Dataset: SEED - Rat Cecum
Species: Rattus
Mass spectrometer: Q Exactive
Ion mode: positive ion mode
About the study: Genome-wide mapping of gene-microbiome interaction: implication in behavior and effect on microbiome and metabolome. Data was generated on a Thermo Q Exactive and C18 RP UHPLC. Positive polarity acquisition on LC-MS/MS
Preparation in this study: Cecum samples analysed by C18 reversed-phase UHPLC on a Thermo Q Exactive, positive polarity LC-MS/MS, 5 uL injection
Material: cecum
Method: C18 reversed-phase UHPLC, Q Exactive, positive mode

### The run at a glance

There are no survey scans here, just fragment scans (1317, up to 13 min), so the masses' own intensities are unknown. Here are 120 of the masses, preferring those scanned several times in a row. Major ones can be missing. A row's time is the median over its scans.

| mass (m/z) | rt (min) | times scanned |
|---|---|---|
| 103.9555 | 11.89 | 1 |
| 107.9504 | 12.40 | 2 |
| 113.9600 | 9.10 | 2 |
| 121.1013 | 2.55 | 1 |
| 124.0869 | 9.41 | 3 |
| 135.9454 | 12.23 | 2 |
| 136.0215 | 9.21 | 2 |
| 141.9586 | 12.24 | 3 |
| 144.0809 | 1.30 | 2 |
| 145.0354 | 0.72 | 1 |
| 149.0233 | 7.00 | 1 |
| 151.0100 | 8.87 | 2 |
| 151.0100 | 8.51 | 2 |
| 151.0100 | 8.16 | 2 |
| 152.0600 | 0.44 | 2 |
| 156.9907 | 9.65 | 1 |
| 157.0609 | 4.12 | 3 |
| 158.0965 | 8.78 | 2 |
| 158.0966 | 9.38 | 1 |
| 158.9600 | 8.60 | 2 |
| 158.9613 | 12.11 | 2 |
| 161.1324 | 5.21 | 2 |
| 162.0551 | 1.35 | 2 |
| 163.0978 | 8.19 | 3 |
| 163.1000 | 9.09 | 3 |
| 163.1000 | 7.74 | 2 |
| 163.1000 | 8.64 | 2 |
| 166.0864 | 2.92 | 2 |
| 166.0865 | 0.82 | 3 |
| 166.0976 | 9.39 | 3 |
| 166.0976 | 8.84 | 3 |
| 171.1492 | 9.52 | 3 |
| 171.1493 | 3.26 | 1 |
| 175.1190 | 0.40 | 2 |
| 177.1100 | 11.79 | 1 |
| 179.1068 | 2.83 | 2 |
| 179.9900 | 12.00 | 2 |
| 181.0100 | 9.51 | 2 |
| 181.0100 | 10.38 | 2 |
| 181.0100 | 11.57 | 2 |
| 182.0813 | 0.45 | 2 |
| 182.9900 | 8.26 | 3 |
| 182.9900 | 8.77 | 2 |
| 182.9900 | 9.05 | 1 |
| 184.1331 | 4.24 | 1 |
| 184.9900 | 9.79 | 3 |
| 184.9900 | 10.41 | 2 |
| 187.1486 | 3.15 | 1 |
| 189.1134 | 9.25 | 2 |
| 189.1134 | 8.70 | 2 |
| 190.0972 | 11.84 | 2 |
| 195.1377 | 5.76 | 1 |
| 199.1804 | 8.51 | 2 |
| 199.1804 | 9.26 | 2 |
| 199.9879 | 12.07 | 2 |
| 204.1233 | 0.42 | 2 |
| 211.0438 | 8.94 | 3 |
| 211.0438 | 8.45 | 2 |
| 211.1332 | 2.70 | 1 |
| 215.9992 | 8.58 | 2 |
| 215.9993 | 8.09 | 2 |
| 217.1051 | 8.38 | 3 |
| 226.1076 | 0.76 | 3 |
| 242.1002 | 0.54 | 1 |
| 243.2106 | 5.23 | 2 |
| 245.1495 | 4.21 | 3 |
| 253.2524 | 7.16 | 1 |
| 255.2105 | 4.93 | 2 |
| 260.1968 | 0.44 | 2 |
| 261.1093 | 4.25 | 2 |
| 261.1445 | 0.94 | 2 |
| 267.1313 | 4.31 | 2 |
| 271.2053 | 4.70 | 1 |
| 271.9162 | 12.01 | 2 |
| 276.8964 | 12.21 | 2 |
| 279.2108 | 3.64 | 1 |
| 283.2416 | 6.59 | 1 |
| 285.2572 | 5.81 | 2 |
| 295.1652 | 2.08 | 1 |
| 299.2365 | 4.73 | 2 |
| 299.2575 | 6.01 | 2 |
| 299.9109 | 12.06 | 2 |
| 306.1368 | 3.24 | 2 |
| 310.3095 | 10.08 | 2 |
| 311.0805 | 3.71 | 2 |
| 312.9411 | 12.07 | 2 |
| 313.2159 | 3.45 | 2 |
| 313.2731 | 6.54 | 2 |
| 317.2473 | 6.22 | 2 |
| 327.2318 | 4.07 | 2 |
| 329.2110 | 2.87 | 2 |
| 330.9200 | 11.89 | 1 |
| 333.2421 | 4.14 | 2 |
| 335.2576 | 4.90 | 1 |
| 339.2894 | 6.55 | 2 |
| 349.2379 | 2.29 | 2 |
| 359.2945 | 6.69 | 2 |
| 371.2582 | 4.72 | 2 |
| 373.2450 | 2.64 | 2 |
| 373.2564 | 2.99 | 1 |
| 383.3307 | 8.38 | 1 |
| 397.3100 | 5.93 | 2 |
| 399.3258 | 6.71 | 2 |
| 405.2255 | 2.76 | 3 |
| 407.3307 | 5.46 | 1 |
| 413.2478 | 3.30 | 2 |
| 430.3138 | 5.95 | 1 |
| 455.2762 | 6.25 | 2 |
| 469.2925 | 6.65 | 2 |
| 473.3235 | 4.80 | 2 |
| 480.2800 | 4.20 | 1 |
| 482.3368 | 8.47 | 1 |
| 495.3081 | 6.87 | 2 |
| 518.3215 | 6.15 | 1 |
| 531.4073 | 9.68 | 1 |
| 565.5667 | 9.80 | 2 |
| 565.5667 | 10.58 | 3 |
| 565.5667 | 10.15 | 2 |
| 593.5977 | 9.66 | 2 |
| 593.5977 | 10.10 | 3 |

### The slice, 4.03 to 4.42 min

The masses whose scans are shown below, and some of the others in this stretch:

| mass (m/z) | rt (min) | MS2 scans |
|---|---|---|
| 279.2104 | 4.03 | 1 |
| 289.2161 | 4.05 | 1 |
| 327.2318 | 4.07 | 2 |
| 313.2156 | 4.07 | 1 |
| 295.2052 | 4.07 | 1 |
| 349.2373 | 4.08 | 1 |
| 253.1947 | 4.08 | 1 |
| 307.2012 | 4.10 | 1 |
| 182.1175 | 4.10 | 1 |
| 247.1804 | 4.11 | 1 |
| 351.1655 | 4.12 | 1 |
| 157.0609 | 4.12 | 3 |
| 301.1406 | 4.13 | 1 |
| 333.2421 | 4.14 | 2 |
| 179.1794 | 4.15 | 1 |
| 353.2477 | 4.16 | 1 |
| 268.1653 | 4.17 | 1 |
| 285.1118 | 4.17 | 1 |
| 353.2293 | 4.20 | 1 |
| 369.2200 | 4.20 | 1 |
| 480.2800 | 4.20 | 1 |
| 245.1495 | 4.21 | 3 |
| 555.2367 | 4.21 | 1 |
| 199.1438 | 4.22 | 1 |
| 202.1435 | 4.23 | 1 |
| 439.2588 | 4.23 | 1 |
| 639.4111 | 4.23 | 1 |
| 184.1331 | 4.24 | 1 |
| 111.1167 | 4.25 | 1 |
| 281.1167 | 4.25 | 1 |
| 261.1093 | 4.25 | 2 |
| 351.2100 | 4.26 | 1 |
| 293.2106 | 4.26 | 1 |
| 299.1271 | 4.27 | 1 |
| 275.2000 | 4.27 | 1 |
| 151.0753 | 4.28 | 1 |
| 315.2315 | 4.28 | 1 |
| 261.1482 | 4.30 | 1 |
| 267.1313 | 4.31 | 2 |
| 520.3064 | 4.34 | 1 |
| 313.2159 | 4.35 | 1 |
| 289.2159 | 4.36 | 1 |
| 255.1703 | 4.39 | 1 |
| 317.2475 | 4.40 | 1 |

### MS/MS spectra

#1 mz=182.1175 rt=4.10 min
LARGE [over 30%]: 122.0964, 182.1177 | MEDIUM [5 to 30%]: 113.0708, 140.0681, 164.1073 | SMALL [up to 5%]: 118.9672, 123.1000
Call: Likely formula C10H15NO2 ([M+H]+, ion C10H16NO2+).
Peaks:
- 122.0964 C8H12N+ (C2H4O2 lost)
- 164.1073 C10H14NO+ (H2O lost)
- 182.1177 C10H16NO2+ (precursor)

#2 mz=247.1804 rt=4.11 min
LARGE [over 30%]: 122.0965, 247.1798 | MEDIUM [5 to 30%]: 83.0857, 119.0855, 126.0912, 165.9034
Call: Ion formula C15H23N2O+; adduct and structure open.
Peaks:
- 83.0857 C6H11+ (C9H12N2O lost)
- 119.0855 C9H11+ (C6H12N2O lost)
- 122.0965 C8H12N+ (C7H11NO lost)
- 126.0912 C7H12NO+ (C8H11N lost)
- 247.1798 C15H23N2O+ (precursor)

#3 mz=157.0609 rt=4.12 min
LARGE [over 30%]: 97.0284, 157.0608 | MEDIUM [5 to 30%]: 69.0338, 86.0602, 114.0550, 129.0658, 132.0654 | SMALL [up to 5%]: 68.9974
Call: Ion formula C6H9N2O3+; adduct and structure open. Class: Diazines.
Peaks:
- 68.9974 C3HO2+ (C3H8N2O lost)
- 69.0338 C4H5O+ (C2H4N2O2 lost)
- 86.0602 C4H8NO+ (C2HNO2 lost)
- 97.0284 C5H5O2+ (CH4N2O lost)
- 114.0550 C5H8NO2+ (HNCO lost)
- 129.0658 C5H9N2O2+ (CO lost)
- 157.0608 C6H9N2O3+ (precursor)

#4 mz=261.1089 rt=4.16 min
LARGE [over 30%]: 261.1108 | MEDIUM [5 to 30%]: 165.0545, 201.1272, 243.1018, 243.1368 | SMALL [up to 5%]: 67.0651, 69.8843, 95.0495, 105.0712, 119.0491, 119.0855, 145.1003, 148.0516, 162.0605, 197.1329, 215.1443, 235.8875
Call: Tentative composition C13H18NaO4+. This scan alone may not settle the call.

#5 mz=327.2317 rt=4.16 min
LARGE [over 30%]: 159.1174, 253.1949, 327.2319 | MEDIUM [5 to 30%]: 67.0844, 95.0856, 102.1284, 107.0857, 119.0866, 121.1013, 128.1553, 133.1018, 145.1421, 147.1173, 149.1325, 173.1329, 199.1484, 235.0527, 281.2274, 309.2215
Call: Ion formula C22H31O2+; adduct and structure open.
Peaks:
- 95.0856 C7H11+
- 107.0857 C8H11+
- 121.1013 C9H13+
- 133.1018 C10H13+ (C12H18O2 lost)
- 147.1173 C11H15+ (C11H16O2 lost)
- 149.1325 C11H17+ (C11H14O2 lost)
- 159.1174 C12H15+ (C10H16O2 lost)
- 173.1329 C13H17+ (C9H14O2 lost)
- 199.1484 C15H19+ (C7H12O2 lost)
- 253.1949 C19H25+ (C3H6O2 lost)
- 281.2274 C21H29+ (CH2O2 lost)
- 309.2215 C22H29O+ (H2O lost)
- 327.2319 C22H31O2+ (precursor)

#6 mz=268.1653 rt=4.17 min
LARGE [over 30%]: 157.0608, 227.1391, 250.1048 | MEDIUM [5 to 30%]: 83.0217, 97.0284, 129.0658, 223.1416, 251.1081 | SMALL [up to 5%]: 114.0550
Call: Ion formula C13H22N3O3+; adduct and structure open. Another ion of the same compound would help confirm this.
Peaks:
- 97.0284 C5H5O2+ (C8H17N3O lost)
- 114.0550 C5H8NO2+ (C8H14N2O lost)
- 129.0658 C5H9N2O2+ (C8H13NO lost)
- 157.0608 C6H9N2O3+ (C7H13N lost)
- 227.1391 C11H19N2O3+ (C2H3N lost)

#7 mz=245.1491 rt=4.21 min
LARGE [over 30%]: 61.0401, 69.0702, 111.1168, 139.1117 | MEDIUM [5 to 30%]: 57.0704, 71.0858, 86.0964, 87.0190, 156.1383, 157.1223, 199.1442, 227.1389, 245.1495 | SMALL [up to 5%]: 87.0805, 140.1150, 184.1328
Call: [M+H]+ of C11H20N2O4; best candidate, uncertain: 2-(carbamoylcarbamoyl)-2-ethyl-3-methylhexanoic acid, CCCC(C)C(CC)(C(=O)O)C(=O)NC(N)=O. Class: Carboxylic acids and derivatives.
Peaks:
- 57.0704 C4H9+ (C7H12N2O4 lost)
- 69.0702 C5H9+ (C6H12N2O4 lost)
- 71.0858 C5H11+ (C6H10N2O4 lost)
- 86.0964 C5H12N+ (C6H9NO4 lost)
- 87.0190 C2H3N2O2+ (C9H18O2 lost)
- 87.0805 C5H11O+ (C6H10N2O3 lost)
- 111.1168 C8H15+ (C3H6N2O4 lost)
- 139.1117 C9H15O+ (C2H6N2O3 lost)
- 156.1383 C9H18NO+ (C2H3NO3 lost)
- 157.1223 C9H17O2+ (C2H4N2O2 lost)
- 184.1328 C10H18NO2+ (CH3NO2 lost)
- 199.1442 C10H19N2O2+ (CH2O2 lost)
- 227.1389 C11H19N2O3+ (H2O lost)
- 245.1495 C11H21N2O4+ (precursor)
Structure candidates for C11H20N2O4 [M+H]+, most likely first:
- 2-(carbamoylcarbamoyl)-2-ethyl-3-methylhexanoic acid, CCCC(C)C(CC)(C(=O)O)C(=O)NC(N)=O (0.67)
- something else (0.33)

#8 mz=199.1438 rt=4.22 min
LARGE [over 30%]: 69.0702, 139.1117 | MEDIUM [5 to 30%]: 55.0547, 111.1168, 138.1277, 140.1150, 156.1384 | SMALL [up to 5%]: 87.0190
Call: Ion formula C10H19N2O2+; adduct and structure open.
Peaks:
- 55.0547 C4H7+ (C6H12N2O2 lost)
- 69.0702 C5H9+ (C5H10N2O2 lost)
- 87.0190 C2H3N2O2+ (C8H16 lost)
- 111.1168 C8H15+ (C2H4N2O2 lost)
- 138.1277 C9H16N+ (CH3NO2 lost)
- 139.1117 C9H15O+ (CH4N2O lost)
- 156.1384 C9H18NO+ (HNCO lost)

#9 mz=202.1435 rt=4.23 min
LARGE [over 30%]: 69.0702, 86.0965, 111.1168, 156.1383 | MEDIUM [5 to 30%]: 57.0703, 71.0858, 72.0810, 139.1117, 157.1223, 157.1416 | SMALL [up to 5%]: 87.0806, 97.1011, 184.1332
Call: Likely formula C10H19NO3 ([M+H]+, ion C10H20NO3+).
Peaks:
- 57.0703 C4H9+ (C6H11NO3 lost)
- 69.0702 C5H9+ (C5H11NO3 lost)
- 71.0858 C5H11+ (C5H9NO3 lost)
- 72.0810 C4H10N+ (C6H10O3 lost)
- 86.0965 C5H12N+ (C5H8O3 lost)
- 87.0806 C5H11O+ (C5H9NO2 lost)
- 97.1011 C7H13+ (C3H7NO3 lost)
- 111.1168 C8H15+ (C2H5NO3 lost)
- 139.1117 C9H15O+ (CH5NO2 lost)
- 156.1383 C9H18NO+ (CH2O2 lost)
- 157.1223 C9H17O2+ (CH3NO lost)
- 184.1332 C10H18NO2+ (H2O lost)

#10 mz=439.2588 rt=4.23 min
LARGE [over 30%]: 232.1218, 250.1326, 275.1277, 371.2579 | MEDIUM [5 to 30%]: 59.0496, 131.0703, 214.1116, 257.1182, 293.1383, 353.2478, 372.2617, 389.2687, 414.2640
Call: Small ions: 131.0703 C6H11O3+, 59.0496 C3H7O+. Formula: undetermined. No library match.

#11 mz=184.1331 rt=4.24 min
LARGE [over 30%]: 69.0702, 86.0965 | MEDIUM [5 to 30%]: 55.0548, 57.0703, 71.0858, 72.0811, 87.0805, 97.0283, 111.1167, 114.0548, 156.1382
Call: Elutes with scan 9, and the two masses fit one molecule, C10H19NO3, as [M+H]+ there and [M+H-H2O]+ here. So this ion is probably C10H18NO2+.
Peaks:
- 55.0548 C4H7+ (C6H11NO2 lost)
- 57.0703 C4H9+ (C6H9NO2 lost)
- 69.0702 C5H9+ (C5H9NO2 lost)
- 71.0858 C5H11+ (C5H7NO2 lost)
- 72.0811 C4H10N+ (C6H8O2 lost)
- 86.0965 C5H12N+ (C5H6O2 lost)
- 87.0805 C5H11O+ (C5H7NO lost)
- 97.0283 C5H5O2+ (C5H13N lost)
- 111.1167 C8H15+ (C2H3NO2 lost)
- 114.0548 C5H8NO2+ (C5H10 lost)
- 156.1382 C9H18NO+ (CO lost)

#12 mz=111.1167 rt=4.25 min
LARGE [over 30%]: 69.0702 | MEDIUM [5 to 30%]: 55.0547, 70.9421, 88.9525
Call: Ion formula C8H15+; adduct and structure open.
Peaks:
- 55.0547 C4H7+ (C4H8 lost)
- 69.0702 C5H9+ (C3H6 lost)

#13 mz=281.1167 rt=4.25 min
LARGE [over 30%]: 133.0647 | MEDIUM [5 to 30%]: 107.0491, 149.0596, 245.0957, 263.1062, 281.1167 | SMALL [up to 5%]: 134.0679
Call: Ion formula C18H17O3+; adduct and structure open. Class: Furanoid lignans.
Peaks:
- 107.0491 C7H7O+ (C11H10O2 lost)
- 133.0647 C9H9O+ (C9H8O2 lost)
- 149.0596 C9H9O2+ (C9H8O lost)
- 245.0957 C18H13O+ (2 H2O lost)
- 263.1062 C18H15O2+ (H2O lost)
- 281.1167 C18H17O3+ (precursor)

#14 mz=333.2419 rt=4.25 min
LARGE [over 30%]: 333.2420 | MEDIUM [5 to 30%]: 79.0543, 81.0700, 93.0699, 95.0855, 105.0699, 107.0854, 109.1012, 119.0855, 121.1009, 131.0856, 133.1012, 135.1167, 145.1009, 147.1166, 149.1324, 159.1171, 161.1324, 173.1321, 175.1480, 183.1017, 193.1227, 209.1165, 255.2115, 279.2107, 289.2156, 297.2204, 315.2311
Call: Ion formula C21H33O3+; adduct and structure open.
Peaks:
- 79.0543 C6H7+
- 81.0700 C6H9+
- 93.0699 C7H9+
- 95.0855 C7H11+
- 105.0699 C8H9+
- 107.0854 C8H11+
- 109.1012 C8H13+
- 119.0855 C9H11+
- 121.1009 C9H13+
- 131.0856 C10H11+
- 133.1012 C10H13+
- 135.1167 C10H15+ (C11H18O3 lost)
- 145.1009 C11H13+ (C10H20O3 lost)
- 147.1166 C11H15+ (C10H18O3 lost)
- 149.1324 C11H17+ (C10H16O3 lost)
- 159.1171 C12H15+ (C9H18O3 lost)
- 161.1324 C12H17+ (C9H16O3 lost)
- 173.1321 C13H17+ (C8H16O3 lost)
- 175.1480 C13H19+ (C8H14O3 lost)
- 183.1017 C10H15O3+ (C11H18 lost)
- 193.1227 C12H17O2+ (C9H16O lost)
- 209.1165 C12H17O3+ (C9H16 lost)
- 255.2115 C19H27+ (C2H6O3 lost)
- 279.2107 C21H27+ (3 H2O lost)
- 289.2156 C19H29O2+ (C2H4O lost)
- 297.2204 C21H29O+ (2 H2O lost)
- 315.2311 C21H31O2+ (H2O lost)
- 333.2420 C21H33O3+ (precursor)

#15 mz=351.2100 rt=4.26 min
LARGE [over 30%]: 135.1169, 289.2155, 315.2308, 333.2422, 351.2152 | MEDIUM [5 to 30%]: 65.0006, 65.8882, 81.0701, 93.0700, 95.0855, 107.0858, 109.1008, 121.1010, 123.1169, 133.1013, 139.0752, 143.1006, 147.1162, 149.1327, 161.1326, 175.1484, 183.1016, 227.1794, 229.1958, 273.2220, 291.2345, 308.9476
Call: Small ions: 161.1326 C12H17+, 149.1327 C11H17+, 135.1169 C10H15+, 133.1013 C10H13+, 123.1169 C9H15+, 121.1010 C9H13+, 109.1008 C8H13+, 107.0858 C8H11+, 95.0855 C7H11+, 93.0700 C7H9+, 81.0701 C6H9+. Formula: undetermined. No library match.

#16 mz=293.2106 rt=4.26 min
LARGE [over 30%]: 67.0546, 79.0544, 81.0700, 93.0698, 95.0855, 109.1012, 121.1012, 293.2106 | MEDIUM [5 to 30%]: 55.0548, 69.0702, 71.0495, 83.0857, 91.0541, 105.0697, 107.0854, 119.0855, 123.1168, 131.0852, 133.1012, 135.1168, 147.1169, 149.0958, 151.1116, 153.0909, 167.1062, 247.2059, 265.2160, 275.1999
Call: Ion formula C18H29O3+; adduct and structure open. Class: Fatty Acyls.
Peaks:
- 55.0548 C4H7+
- 67.0546 C5H7+
- 69.0702 C5H9+
- 71.0495 C4H7O+
- 79.0544 C6H7+
- 81.0700 C6H9+
- 83.0857 C6H11+
- 91.0541 C7H7+
- 93.0698 C7H9+
- 95.0855 C7H11+ (C11H18O3 lost)
- 105.0697 C8H9+ (C10H20O3 lost)
- 107.0854 C8H11+ (C10H18O3 lost)
- 109.1012 C8H13+ (C10H16O3 lost)
- 119.0855 C9H11+ (C9H18O3 lost)
- 121.1012 C9H13+ (C9H16O3 lost)
- 123.1168 C9H15+ (C9H14O3 lost)
- 131.0852 C10H11+ (C8H18O3 lost)
- 133.1012 C10H13+ (C8H16O3 lost)
- 135.1168 C10H15+ (C8H14O3 lost)
- 147.1169 C11H15+ (C7H14O3 lost)
- 149.0958 C10H13O+ (C8H16O2 lost)
- 151.1116 C10H15O+ (C8H14O2 lost)
- 153.0909 C9H13O2+ (C9H16O lost)
- 167.1062 C10H15O2+ (C8H14O lost)
- 247.2059 C17H27O+ (CH2O2 lost)
- 265.2160 C17H29O2+ (CO lost)
- 275.1999 C18H27O2+ (H2O lost)
- 293.2106 C18H29O3+ (precursor)

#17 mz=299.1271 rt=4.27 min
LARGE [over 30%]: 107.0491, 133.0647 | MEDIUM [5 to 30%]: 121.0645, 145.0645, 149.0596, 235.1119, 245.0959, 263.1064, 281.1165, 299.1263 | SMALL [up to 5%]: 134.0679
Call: Level 2: Enterolactone | C18H18O4 | [M+H]+ | O=C1OCC(Cc2cccc(O)c2)C1Cc1cccc(O)c1. Belongs to Lignans, neolignans and related compounds > Furanoid lignans.
Peaks:
- 107.0491 C7H7O+ (*Cc1cccc(O)c1)
- 121.0645 C8H9O+ (C10H10O3 lost)
- 133.0647 C9H9O+ (C9H10O3 lost)
- 145.0645 C10H9O+ (C8H10O3 lost)
- 149.0596 C9H9O2+ (C9H10O2 lost)
- 235.1119 C17H15O+ (CH2O2 + H2O lost)
- 245.0959 C18H13O+ (3 H2O lost)
- 263.1064 C18H15O2+ (2 H2O lost)
- 281.1165 C18H17O3+ (H2O lost)
- 299.1263 C18H19O4+ (precursor)

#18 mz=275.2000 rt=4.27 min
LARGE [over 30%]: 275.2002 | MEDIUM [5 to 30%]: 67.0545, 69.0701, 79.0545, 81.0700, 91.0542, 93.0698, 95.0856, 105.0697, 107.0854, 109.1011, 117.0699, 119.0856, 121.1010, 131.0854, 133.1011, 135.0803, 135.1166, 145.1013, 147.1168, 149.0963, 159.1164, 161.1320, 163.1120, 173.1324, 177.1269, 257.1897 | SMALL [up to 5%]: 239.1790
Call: Ion formula C18H27O2+; adduct and structure open. Class: Fatty Acyls.
Peaks:
- 67.0545 C5H7+
- 69.0701 C5H9+
- 79.0545 C6H7+ (C12H20O2 lost)
- 81.0700 C6H9+ (C12H18O2 lost)
- 91.0542 C7H7+ (C11H20O2 lost)
- 93.0698 C7H9+ (C11H18O2 lost)
- 95.0856 C7H11+ (C11H16O2 lost)
- 105.0697 C8H9+ (C10H18O2 lost)
- 107.0854 C8H11+ (C10H16O2 lost)
- 109.1011 C8H13+ (C10H14O2 lost)
- 117.0699 C9H9+ (C9H18O2 lost)
- 119.0856 C9H11+ (C9H16O2 lost)
- 121.1010 C9H13+ (C9H14O2 lost)
- 131.0854 C10H11+ (C8H16O2 lost)
- 133.1011 C10H13+ (C8H14O2 lost)
- 135.0803 C9H11O+ (C9H16O lost)
- 135.1166 C10H15+ (C8H12O2 lost)
- 145.1013 C11H13+ (C7H14O2 lost)
- 147.1168 C11H15+ (C7H12O2 lost)
- 149.0963 C10H13O+ (C8H14O lost)
- 159.1164 C12H15+ (C6H12O2 lost)
- 161.1320 C12H17+ (C6H10O2 lost)
- 163.1120 C11H15O+ (C7H12O lost)
- 173.1324 C13H17+ (C5H10O2 lost)
- 177.1269 C12H17O+ (C6H10O lost)
- 239.1790 C18H23+ (2 H2O lost)
- 257.1897 C18H25O+ (H2O lost)
- 275.2002 C18H27O2+ (precursor)

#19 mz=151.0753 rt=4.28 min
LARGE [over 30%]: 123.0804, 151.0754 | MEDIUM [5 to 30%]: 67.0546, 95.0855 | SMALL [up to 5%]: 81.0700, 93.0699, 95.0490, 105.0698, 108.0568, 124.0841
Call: Likely formula C9H10O2 ([M+H]+, ion C9H11O2+).
Peaks:
- 67.0546 C5H7+ (C4H4O2 lost)
- 81.0700 C6H9+ (C3H2O2 lost)
- 93.0699 C7H9+ (C2H2O2 lost)
- 95.0490 C6H7O+ (C3H4O lost)
- 95.0855 C7H11+ (C2O2 lost)
- 105.0698 C8H9+ (CH2O2 lost)
- 123.0804 C8H11O+ (CO lost)
- 151.0754 C9H11O2+ (precursor)
Structure candidates for C9H10O2 [M+H]+, most likely first:
- 2-Ethyl-4-(2-furanyl)-2-propenal, CCC(C=O)=Cc1ccco1 (0.12)
- 2-methyl-3-(3-methylfuran-2-yl)prop-2-enal, CC(C=O)=Cc1occc1C (0.06)
- something else (0.82)

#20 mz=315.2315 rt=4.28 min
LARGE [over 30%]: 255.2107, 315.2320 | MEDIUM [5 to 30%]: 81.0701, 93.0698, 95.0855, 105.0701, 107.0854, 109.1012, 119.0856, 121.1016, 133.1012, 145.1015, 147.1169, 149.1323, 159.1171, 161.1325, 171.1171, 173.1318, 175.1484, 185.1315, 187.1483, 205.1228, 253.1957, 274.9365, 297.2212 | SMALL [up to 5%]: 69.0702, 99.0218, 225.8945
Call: Ion formula C21H31O2+; adduct and structure open. Class: Steroids and steroid derivatives.
Peaks:
- 69.0702 C5H9+
- 81.0701 C6H9+
- 93.0698 C7H9+
- 95.0855 C7H11+
- 105.0701 C8H9+
- 107.0854 C8H11+
- 109.1012 C8H13+
- 119.0856 C9H11+ (C12H20O2 lost)
- 121.1016 C9H13+ (C12H18O2 lost)
- 133.1012 C10H13+ (C11H18O2 lost)
- 145.1015 C11H13+ (C10H18O2 lost)
- 147.1169 C11H15+ (C10H16O2 lost)
- 149.1323 C11H17+ (C10H14O2 lost)
- 159.1171 C12H15+ (C9H16O2 lost)
- 161.1325 C12H17+ (C9H14O2 lost)
- 171.1171 C13H15+ (C8H16O2 lost)
- 173.1318 C13H17+ (C8H14O2 lost)
- 175.1484 C13H19+ (C8H12O2 lost)
- 187.1483 C14H19+ (C7H12O2 lost)
- 205.1228 C13H17O2+ (C8H14 lost)
- 253.1957 C19H25+ (C2H6O2 lost)
- 255.2107 C19H27+ (C2H4O2 lost)
- 297.2212 C21H29O+ (H2O lost)
- 315.2320 C21H31O2+ (precursor)

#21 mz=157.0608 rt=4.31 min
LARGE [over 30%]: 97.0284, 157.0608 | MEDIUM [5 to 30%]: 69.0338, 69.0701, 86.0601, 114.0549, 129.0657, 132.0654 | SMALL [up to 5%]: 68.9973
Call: Ion formula C6H9N2O3+; adduct and structure open. Class: Diazines. May be an in-source fragment.
Peaks:
- 68.9973 C3HO2+ (C3H8N2O lost)
- 69.0338 C4H5O+ (C2H4N2O2 lost)
- 69.0701 C5H9+ (CN2O3 lost)
- 86.0601 C4H8NO+ (C2HNO2 lost)
- 97.0284 C5H5O2+ (CH4N2O lost)
- 114.0549 C5H8NO2+ (HNCO lost)
- 129.0657 C5H9N2O2+ (CO lost)
- 157.0608 C6H9N2O3+ (precursor)

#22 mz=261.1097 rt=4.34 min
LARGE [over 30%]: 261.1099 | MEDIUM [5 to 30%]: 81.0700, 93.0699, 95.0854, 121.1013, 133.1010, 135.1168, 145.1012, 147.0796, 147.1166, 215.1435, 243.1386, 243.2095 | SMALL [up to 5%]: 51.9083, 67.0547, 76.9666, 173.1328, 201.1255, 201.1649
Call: Likely formula C13H18O4 ([M+Na]+, ion C13H18NaO4+). This scan alone may not settle the call.
Peaks:
- 67.0547 C5H7+ (C8H11NaO4 lost)
- 81.0700 C6H9+ (C7H9NaO4 lost)
- 93.0699 C7H9+ (C6H9NaO4 lost)
- 95.0854 C7H11+ (C6H7NaO4 lost)
- 121.1013 C9H13+ (C4H5NaO4 lost)
- 133.1010 C10H13+ (C3H5NaO4 lost)
- 135.1168 C10H15+ (C3H3NaO4 lost)
- 145.1012 C11H13+ (C2H5NaO4 lost)
- 147.0796 C10H11O+ (C3H7NaO3 lost)
- 147.1166 C11H15+ (C2H3NaO4 lost)
- 261.1099 C13H18NaO4+ (precursor)

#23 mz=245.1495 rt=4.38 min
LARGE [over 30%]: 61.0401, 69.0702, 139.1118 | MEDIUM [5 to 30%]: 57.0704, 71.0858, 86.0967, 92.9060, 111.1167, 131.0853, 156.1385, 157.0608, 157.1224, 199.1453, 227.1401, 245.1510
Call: [M+H]+ of C11H20N2O4; best candidate, uncertain: 2-(carbamoylcarbamoyl)-2-ethyl-3-methylhexanoic acid, CCCC(C)C(CC)(C(=O)O)C(=O)NC(N)=O. Class: Carboxylic acids and derivatives.
Peaks:
- 57.0704 C4H9+ (C7H12N2O4 lost)
- 69.0702 C5H9+ (C6H12N2O4 lost)
- 71.0858 C5H11+ (C6H10N2O4 lost)
- 86.0967 C5H12N+ (C6H9NO4 lost)
- 111.1167 C8H15+ (C3H6N2O4 lost)
- 131.0853 C10H11+
- 139.1118 C9H15O+ (C2H6N2O3 lost)
- 156.1385 C9H18NO+ (C2H3NO3 lost)
- 157.0608 C6H9N2O3+ (C5H12O lost)
- 157.1224 C9H17O2+ (C2H4N2O2 lost)
- 245.1510 C11H21N2O4+ (precursor)
Structure candidates for C11H20N2O4 [M+H]+, most likely first:
- 2-(carbamoylcarbamoyl)-2-ethyl-3-methylhexanoic acid, CCCC(C)C(CC)(C(=O)O)C(=O)NC(N)=O (0.66)
- something else (0.34)

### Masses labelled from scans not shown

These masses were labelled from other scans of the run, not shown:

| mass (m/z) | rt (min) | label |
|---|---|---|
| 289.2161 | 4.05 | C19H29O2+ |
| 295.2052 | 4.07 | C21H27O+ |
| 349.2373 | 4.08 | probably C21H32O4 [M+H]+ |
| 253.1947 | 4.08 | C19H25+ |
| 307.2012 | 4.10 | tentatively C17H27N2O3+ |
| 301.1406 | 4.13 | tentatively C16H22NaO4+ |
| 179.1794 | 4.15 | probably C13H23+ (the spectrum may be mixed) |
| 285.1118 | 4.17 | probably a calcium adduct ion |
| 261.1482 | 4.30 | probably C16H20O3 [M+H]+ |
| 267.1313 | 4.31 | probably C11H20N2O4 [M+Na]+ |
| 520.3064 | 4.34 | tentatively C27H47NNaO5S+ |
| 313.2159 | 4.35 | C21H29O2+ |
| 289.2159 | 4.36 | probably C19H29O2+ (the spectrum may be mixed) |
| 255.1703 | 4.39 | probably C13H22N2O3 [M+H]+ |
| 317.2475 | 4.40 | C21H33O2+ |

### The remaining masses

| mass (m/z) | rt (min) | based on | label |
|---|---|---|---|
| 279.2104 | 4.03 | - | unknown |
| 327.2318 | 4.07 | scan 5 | C22H31O2+ |
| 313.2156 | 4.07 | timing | probably [M+H-2H2O]+ of the molecule that gives 349.2373 (C21H32O4) |
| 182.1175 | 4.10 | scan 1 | probably C10H15NO2 [M+H]+ |
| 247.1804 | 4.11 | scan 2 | C15H23N2O+ |
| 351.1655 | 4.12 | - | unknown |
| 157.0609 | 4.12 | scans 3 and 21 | C6H9N2O3+ |
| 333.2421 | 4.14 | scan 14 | C21H33O3+ |
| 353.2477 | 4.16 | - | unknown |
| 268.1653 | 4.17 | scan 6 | probably C13H22N3O3+ |
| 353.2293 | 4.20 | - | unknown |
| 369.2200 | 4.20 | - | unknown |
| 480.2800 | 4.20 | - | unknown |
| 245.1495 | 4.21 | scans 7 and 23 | tentatively 2-(carbamoylcarbamoyl)-2-ethyl-3-methylhexanoic acid, C11H20N2O4 [M+H]+ |
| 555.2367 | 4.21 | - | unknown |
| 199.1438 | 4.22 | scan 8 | C10H19N2O2+ |
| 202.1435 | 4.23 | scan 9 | probably C10H19NO3 [M+H]+ |
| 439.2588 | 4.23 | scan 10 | unknown |
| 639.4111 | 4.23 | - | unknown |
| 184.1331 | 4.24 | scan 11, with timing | probably [M+H-H2O]+ of the molecule that gives 202.1435 (C10H19NO3) |
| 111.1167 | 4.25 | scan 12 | C8H15+ |
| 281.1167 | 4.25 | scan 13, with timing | probably [M+H-H2O]+ of the molecule that gives 299.1271 (putatively Enterolactone) |
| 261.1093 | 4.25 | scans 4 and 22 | probably C13H18O4 [M+Na]+ |
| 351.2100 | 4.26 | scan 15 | unknown |
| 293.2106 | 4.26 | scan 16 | C18H29O3+ |
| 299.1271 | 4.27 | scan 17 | putatively Enterolactone, C18H18O4 [M+H]+ |
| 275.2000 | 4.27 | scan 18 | C18H27O2+ |
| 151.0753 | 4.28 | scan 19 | probably C9H10O2 [M+H]+ |
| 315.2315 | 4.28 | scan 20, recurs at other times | C21H31O2+ (perhaps background, or a peak's tail) |

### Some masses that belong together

- At 4.08 min, 2 masses probably come from one molecule, C21H32O4: 349.2373 [M+H]+ and 313.2156 [M+H-2H2O]+.
- At 4.23 min, 2 masses probably come from one molecule, C10H19NO3: 202.1435 [M+H]+ and 184.1331 [M+H-H2O]+.
- At 4.27 min, 2 masses probably come from one molecule, putatively Enterolactone (C18H18O4): 299.1271 [M+H]+ and 281.1167 [M+H-H2O]+.